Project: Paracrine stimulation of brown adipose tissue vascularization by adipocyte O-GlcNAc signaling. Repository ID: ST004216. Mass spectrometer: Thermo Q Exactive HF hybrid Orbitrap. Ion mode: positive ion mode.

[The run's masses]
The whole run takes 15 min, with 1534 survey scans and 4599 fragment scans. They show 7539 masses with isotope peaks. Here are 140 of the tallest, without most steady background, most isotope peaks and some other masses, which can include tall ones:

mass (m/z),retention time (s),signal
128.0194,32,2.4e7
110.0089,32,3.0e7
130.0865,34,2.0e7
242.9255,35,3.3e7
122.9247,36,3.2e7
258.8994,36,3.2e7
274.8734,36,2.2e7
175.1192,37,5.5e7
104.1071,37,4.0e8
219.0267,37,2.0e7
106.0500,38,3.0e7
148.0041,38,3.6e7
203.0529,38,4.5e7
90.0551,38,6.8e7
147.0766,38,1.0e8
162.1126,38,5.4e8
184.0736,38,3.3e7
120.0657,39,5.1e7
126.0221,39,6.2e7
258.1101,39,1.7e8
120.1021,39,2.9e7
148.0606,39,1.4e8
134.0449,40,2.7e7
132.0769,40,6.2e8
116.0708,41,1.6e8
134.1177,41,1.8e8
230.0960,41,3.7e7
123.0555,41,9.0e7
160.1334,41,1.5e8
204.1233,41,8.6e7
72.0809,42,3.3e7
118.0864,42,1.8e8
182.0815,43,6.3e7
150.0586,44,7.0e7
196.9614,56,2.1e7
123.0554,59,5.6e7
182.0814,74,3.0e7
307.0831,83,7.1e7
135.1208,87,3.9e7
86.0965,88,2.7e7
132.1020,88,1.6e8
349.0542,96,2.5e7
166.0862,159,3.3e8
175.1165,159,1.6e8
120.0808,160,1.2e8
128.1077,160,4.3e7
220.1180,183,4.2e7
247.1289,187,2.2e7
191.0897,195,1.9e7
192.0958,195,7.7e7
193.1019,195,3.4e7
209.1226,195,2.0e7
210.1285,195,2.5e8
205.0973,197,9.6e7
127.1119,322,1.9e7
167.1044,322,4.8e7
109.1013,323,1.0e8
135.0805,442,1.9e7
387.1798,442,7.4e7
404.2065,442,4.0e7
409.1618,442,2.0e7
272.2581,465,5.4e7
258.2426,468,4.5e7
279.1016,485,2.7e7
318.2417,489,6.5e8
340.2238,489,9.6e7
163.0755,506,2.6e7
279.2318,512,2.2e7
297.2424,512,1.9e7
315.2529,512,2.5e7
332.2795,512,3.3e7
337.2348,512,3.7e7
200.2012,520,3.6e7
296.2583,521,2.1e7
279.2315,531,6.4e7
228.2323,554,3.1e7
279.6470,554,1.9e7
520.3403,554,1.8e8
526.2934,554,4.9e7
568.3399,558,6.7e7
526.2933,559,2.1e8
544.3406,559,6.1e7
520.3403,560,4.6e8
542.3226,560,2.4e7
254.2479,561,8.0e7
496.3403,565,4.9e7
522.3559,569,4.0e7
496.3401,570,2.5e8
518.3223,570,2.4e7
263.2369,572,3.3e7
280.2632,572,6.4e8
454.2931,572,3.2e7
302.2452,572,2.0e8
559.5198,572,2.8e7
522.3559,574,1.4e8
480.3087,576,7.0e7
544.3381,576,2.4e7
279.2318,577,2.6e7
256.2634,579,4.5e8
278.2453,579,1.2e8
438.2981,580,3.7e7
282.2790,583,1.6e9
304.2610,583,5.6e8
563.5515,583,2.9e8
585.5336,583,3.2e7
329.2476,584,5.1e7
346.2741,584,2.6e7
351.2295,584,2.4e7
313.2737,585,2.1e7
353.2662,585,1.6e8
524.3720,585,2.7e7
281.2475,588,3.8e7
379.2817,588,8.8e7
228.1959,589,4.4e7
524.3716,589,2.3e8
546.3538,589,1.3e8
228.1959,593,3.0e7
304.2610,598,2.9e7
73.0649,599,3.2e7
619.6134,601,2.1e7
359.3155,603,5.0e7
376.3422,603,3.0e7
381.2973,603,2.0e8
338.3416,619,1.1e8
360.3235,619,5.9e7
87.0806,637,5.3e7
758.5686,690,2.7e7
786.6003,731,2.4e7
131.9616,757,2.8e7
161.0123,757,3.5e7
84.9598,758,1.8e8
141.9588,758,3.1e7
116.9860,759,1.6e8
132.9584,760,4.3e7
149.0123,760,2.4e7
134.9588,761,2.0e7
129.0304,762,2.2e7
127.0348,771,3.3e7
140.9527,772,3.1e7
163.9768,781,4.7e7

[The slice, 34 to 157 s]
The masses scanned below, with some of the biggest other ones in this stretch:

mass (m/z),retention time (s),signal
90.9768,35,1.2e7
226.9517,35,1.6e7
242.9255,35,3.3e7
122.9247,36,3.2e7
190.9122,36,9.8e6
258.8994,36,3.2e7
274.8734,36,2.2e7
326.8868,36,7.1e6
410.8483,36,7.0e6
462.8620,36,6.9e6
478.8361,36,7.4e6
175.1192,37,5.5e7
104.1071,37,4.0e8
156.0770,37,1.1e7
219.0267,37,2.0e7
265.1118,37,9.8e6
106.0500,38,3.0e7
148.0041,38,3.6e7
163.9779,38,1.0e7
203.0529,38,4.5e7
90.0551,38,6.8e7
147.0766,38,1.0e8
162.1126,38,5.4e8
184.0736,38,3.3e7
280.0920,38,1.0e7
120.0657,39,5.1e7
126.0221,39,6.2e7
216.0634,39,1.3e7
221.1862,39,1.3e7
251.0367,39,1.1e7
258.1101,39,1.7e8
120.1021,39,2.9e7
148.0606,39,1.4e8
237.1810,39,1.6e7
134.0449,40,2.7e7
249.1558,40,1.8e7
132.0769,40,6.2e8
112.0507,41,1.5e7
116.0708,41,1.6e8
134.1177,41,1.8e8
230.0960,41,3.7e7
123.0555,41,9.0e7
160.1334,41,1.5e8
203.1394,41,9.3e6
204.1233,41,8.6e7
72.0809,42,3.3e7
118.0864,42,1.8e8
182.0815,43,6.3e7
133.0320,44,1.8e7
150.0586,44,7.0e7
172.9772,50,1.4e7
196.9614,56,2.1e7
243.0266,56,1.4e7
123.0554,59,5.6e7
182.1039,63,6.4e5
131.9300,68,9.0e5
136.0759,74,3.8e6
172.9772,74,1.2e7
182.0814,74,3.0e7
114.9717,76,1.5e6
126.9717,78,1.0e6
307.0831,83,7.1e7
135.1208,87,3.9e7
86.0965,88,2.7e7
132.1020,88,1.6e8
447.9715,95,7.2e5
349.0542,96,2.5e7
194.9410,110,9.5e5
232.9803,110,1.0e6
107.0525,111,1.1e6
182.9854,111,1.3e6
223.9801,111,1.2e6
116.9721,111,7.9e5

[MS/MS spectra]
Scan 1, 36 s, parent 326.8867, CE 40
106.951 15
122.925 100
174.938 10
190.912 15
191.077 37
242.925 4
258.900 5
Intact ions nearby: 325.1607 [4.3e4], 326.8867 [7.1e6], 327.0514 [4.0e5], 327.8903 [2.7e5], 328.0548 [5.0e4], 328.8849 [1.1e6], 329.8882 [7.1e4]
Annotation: Likely inorganic or metal-containing ion.

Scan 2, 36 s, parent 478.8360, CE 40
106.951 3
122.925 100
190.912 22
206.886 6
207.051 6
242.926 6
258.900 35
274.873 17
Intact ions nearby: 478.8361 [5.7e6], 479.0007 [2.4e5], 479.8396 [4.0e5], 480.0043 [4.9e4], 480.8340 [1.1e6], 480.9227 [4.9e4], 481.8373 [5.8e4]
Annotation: Likely inorganic or metal-containing ion.

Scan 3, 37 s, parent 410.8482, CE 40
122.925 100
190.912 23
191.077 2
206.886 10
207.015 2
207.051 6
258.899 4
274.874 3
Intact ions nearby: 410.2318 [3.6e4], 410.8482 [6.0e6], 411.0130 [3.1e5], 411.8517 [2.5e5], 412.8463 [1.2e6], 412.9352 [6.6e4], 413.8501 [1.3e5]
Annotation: Likely inorganic or metal-containing ion.

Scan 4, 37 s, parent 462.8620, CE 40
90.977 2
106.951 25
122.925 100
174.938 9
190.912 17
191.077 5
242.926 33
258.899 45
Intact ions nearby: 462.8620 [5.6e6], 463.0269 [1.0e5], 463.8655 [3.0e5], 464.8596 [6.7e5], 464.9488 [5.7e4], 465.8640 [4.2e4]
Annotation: Likely inorganic or metal-containing ion.

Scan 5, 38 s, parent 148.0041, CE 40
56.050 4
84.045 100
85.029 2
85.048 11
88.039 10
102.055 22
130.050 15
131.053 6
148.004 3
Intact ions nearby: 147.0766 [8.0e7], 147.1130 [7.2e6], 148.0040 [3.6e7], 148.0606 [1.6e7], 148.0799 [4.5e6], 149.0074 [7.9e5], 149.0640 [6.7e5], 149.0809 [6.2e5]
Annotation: Composition C2H7NNaO3S+; not identified further. This scan alone may not settle the call. Some main peaks are unassigned, so the spectrum may be mixed.

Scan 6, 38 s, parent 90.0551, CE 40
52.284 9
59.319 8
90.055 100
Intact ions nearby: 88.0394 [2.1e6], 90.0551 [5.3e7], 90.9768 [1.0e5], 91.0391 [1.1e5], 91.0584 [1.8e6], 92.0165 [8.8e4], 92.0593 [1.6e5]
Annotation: Composition C3H8NO2+; not identified further. This scan alone may not settle the call.

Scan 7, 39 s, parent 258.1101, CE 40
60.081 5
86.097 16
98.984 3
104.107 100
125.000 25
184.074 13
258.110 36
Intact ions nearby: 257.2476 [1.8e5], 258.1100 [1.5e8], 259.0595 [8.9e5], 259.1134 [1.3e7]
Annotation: Ion formula probably C10H21KNO4+. Another ion of the same compound would help confirm this.
Peak assignments: 60.081 C3H10N+; 86.097 C5H12N+; 104.107 C5H14NO+; 125.000 C4H6KO2+; 258.110 C10H21KNO4+ precursor

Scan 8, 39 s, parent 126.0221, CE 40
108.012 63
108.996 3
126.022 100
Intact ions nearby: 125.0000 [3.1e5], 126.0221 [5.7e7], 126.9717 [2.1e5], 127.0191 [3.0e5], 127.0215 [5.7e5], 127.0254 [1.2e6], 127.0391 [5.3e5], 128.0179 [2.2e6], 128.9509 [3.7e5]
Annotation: Tentatively Taurine, NCCS(=O)(=O)O (C2H7NO3S, [M+H]+). Likely class: Organic sulfonic acids and derivatives.
Candidates for C2H7NO3S [M+H]+, with the chance of each: Taurine, NCCS(=O)(=O)O: 58%; N-(hydroxymethyl)methanesulfonamide, CS(=O)(=O)NCO: 3%; other: 39%
Peak assignments: 108.012 C2H6NO2S+; 108.996 C2H5O3S+; 126.022 C2H8NO3S+ precursor

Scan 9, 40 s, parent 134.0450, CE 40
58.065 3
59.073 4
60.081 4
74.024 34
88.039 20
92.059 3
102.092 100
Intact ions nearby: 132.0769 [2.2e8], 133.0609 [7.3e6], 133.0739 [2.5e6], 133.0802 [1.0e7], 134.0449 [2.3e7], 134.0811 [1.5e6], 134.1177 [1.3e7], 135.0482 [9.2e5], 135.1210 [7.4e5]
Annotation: Composition C4H8NO4+; not identified further. Some main peaks are unassigned, so the spectrum may be mixed.

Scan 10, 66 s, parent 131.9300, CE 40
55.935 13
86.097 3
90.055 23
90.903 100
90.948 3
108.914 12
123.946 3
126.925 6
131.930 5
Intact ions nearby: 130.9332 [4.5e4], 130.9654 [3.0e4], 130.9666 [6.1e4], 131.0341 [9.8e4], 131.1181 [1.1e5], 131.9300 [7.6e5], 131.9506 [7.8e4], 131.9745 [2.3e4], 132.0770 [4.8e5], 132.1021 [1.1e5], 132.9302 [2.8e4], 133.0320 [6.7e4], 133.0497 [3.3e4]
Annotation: Likely inorganic or metal-containing ion.

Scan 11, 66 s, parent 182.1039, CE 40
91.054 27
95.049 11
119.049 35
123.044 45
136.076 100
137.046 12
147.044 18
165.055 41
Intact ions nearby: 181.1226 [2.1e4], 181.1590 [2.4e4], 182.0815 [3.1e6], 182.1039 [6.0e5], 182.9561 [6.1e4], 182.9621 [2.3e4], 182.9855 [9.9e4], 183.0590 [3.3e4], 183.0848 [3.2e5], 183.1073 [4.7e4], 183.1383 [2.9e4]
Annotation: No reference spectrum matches. No formula scored well. The spectrum may be mixed.

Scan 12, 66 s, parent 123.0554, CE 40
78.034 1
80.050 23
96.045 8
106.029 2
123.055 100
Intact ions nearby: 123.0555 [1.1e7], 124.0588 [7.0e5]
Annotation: [M+H]+ of C6H6N2O, probably Nicotinamide, NC(=O)c1cccnc1.
Candidates for C6H6N2O [M+H]+, with the chance of each: Nicotinamide, NC(=O)c1cccnc1: 89%; other: 11%
Peak assignments: 80.050 C5H6N+; 96.045 C5H6NO+; 106.029 C6H4NO+; 123.055 C6H7N2O+ precursor

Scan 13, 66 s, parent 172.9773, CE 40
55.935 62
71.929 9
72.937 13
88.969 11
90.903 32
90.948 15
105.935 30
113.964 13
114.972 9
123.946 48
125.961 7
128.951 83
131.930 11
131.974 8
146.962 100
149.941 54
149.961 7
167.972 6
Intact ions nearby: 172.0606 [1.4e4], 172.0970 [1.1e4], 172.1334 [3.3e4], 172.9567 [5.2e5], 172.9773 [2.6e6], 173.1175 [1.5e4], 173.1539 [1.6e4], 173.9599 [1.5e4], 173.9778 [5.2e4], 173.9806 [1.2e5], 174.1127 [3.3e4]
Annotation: Likely inorganic or metal-containing ion.

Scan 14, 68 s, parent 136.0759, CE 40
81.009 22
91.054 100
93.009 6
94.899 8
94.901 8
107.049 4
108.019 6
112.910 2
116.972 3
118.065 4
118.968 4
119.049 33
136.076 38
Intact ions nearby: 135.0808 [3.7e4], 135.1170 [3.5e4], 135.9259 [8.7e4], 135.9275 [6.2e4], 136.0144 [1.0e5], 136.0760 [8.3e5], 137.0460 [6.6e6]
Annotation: Composition C8H10NO+; not identified further. Likely class: Phenols. This scan alone may not settle the call.
Peak assignments: 91.054 C7H7+; 107.049 C7H7O+; 119.049 C8H7O+; 136.076 C8H10NO+ precursor

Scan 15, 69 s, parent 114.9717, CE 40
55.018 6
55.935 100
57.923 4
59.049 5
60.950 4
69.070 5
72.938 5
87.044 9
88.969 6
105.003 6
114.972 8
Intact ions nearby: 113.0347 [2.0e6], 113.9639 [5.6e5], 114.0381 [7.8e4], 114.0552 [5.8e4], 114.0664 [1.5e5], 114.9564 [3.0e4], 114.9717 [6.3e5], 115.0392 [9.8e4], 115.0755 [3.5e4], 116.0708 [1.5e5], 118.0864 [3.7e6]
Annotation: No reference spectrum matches. No formula scored well.

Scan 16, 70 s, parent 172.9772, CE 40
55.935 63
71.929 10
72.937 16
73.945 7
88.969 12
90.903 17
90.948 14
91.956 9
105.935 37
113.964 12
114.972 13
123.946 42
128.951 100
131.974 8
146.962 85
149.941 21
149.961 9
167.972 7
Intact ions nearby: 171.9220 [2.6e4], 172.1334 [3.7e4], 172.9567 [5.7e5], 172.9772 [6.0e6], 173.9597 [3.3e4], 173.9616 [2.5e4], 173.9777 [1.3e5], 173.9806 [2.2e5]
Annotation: Likely inorganic or metal-containing ion.

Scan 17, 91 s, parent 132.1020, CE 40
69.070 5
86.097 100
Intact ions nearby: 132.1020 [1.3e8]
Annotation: Tentatively Isoleucine, CCC(C)C(N)C(=O)O or a related isomer (C6H13NO2, [M+H]+). Likely class: Carboxylic acids and derivatives.
Peak assignments: 69.070 C5H9+; 86.097 C5H12N+

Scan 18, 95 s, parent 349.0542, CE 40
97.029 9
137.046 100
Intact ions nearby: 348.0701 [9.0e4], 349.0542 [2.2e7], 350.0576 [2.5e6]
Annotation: [M+H]+ of C10H13N4O8P, probably Inosine-5'-monophosphate, O=c1nc[nH]c2c1ncn2C1OC(COP(=O)(O)O)C(O)C1O. Likely class: Purine nucleotides.
Candidates for C10H13N4O8P [M+H]+, with the chance of each: Inosine-5'-monophosphate, O=c1nc[nH]c2c1ncn2C1OC(COP(=O)(O)O)C(O)C1O: 88%; other: 12%
Peak assignments: 97.029 C5H5O2+; 137.046 C5H5N4O+ from *n1cnc2c(=O)nc[nH]c21

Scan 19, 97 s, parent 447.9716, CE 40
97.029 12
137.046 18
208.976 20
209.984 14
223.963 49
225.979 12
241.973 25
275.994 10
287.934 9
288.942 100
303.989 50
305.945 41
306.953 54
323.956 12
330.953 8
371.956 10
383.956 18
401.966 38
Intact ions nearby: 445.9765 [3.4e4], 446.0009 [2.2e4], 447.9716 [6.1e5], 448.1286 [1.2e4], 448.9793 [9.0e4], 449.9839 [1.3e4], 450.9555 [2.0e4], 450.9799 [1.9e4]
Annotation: Likely inorganic or metal-containing ion.

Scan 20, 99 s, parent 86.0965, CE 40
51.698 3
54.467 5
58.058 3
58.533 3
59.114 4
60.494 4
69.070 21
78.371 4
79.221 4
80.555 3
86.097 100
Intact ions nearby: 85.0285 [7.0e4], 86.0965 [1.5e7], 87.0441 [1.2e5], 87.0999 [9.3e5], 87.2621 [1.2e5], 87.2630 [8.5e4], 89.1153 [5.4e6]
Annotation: Elutes with scan 17, whose fragments include this mass, so it may be a piece formed before the scan. Going by this scan only: Composition C5H12N+; not identified further. May be an in-source fragment.

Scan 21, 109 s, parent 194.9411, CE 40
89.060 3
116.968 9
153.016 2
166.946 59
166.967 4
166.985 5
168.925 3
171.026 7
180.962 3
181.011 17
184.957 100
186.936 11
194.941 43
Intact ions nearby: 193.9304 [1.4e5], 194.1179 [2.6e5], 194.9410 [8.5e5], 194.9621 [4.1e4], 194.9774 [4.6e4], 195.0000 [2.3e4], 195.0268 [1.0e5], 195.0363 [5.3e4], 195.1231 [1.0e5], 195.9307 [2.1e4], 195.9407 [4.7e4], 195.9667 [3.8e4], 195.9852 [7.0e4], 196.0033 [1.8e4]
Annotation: Likely inorganic or metal-containing ion.

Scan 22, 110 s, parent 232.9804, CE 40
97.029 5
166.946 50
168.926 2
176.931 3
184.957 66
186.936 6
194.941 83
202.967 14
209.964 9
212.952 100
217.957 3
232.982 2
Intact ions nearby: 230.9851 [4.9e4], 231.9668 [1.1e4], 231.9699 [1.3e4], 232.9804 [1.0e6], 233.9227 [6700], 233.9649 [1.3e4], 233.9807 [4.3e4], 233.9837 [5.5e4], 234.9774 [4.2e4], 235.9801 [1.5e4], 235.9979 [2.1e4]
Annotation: Likely inorganic or metal-containing ion.

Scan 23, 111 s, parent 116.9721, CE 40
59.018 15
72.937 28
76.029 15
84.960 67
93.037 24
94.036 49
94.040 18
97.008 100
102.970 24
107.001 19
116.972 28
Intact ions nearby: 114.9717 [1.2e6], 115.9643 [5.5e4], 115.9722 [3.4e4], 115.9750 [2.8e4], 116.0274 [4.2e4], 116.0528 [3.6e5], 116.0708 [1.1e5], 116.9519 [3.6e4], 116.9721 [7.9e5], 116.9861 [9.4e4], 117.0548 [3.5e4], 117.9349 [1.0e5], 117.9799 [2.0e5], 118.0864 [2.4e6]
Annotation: Likely inorganic or metal-containing ion. This scan alone may not settle the call.

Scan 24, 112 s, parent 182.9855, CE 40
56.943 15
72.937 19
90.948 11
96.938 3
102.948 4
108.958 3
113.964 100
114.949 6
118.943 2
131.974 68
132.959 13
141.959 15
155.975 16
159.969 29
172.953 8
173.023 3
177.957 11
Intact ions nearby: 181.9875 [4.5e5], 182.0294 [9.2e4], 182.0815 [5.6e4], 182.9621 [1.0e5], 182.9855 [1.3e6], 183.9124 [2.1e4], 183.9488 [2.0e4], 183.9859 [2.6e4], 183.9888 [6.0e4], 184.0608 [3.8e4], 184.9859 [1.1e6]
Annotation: Likely inorganic or metal-containing ion.

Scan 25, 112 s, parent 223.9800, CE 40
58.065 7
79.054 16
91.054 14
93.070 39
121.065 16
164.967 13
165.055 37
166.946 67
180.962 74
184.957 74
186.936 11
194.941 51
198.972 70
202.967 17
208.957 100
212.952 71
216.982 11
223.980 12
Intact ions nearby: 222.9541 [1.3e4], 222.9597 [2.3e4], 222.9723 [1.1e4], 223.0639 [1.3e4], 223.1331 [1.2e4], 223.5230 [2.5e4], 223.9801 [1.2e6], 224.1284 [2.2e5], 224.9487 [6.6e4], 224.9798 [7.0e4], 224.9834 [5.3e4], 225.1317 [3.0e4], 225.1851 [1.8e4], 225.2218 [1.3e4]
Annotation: Likely inorganic or metal-containing ion.

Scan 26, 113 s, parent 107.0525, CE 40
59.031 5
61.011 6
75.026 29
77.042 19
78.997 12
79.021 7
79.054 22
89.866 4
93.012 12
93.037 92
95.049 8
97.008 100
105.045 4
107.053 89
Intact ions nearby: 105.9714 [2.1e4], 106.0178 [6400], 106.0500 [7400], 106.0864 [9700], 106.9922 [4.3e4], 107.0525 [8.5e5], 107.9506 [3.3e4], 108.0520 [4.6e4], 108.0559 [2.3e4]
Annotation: Ion formula probably C4H11OS+. This spectrum alone may not be enough to confirm it.

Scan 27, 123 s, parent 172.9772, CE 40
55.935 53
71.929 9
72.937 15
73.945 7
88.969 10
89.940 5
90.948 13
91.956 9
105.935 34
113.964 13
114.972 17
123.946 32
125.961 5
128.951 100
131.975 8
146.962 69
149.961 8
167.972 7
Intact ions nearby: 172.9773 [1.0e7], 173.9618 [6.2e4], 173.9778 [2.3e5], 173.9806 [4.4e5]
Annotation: Likely inorganic or metal-containing ion.

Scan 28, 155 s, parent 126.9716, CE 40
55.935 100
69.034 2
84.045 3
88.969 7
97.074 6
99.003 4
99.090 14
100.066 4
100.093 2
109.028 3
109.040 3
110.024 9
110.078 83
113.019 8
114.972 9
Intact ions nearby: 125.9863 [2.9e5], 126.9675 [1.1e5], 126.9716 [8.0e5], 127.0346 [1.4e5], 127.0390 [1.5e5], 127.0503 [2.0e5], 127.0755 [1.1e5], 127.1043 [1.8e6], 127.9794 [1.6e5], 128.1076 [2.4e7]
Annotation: Reads as iron adduct ion (FeC3H5NO+). The spectrum may be mixed.

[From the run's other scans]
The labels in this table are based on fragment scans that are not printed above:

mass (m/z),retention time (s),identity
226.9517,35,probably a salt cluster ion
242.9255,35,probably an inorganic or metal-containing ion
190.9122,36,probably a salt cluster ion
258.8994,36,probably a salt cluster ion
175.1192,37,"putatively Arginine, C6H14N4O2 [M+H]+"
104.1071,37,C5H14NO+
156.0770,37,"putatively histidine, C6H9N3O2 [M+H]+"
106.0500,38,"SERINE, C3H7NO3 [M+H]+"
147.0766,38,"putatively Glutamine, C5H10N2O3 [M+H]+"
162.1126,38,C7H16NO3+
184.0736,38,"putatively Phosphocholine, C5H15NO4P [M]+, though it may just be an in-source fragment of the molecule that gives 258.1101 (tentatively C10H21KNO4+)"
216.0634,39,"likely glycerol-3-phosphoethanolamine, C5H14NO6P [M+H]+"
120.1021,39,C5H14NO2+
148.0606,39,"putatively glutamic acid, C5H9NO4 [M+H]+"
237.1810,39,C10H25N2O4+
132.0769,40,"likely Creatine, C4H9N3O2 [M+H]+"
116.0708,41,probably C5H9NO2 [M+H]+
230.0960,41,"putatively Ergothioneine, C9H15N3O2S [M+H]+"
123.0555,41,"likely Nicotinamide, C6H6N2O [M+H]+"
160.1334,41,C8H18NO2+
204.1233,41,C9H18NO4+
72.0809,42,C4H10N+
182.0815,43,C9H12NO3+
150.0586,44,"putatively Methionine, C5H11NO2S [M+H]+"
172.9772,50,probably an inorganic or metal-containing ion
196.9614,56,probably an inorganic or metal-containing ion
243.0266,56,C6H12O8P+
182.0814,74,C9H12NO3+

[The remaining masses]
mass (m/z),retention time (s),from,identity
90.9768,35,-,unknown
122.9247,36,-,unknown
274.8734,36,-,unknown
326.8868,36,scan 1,probably an inorganic or metal-containing ion
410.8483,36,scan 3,probably an inorganic or metal-containing ion
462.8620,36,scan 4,probably an inorganic or metal-containing ion
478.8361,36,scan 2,probably an inorganic or metal-containing ion
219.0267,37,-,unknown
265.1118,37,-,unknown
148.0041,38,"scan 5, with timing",probably [M+Na]+ of the molecule that gives 126.0221 (tentatively Taurine)
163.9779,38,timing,probably [M+K]+ of the molecule that gives 126.0221 (tentatively Taurine)
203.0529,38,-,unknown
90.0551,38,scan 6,probably C3H8NO2+
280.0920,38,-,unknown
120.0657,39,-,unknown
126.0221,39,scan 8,"tentatively Taurine, C2H7NO3S [M+H]+"
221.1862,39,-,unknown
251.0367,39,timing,probably [2M+H]+ of the molecule that gives 126.0221 (tentatively Taurine)
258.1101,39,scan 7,tentatively C10H21KNO4+
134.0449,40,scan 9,probably C4H8NO4+ (the spectrum may be mixed)
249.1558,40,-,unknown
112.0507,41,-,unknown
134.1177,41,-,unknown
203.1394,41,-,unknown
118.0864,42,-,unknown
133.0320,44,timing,probably [M+H-NH3]+ of the molecule that gives 150.0586 (putatively Methionine)
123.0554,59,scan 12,"likely Nicotinamide, C6H6N2O [M+H]+"
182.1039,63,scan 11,unknown
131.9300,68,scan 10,probably an inorganic or metal-containing ion
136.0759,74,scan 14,probably C8H10NO+
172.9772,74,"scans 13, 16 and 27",probably an inorganic or metal-containing ion
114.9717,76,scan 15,unknown
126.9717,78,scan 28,probably an iron adduct ion
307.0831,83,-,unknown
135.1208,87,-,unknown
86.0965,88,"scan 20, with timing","C5H12N+, probably an in-source fragment of the molecule that gives 132.1020 (tentatively Isoleucine or an isomer)"
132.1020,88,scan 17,"tentatively Isoleucine or an isomer, C6H13NO2 [M+H]+"
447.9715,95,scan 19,probably an inorganic or metal-containing ion
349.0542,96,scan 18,"likely Inosine-5'-monophosphate, C10H13N4O8P [M+H]+"
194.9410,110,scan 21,probably an inorganic or metal-containing ion
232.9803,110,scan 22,probably an inorganic or metal-containing ion
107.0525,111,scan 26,tentatively C4H11OS+
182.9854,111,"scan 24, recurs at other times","probably an inorganic or metal-containing ion (perhaps background, or a peak's tail)"
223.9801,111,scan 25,probably an inorganic or metal-containing ion
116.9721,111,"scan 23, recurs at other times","probably an inorganic or metal-containing ion (perhaps background, or a peak's tail)"

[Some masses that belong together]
- At 39 s, 4 masses probably come from one molecule, tentatively Taurine (C2H7NO3S): 126.0221 [M+H]+, 148.0041 [M+Na]+, 163.9779 [M+K]+ and 251.0367 [2M+H]+.
- At 44 s, 2 masses probably come from one molecule, putatively Methionine (C5H11NO2S): 150.0586 [M+H]+ and 133.0320 [M+H-NH3]+.
- At 88 s, 2 masses probably come from one molecule, tentatively Isoleucine or an isomer (C6H13NO2): 132.1020 [M+H]+ and 86.0965 fragment.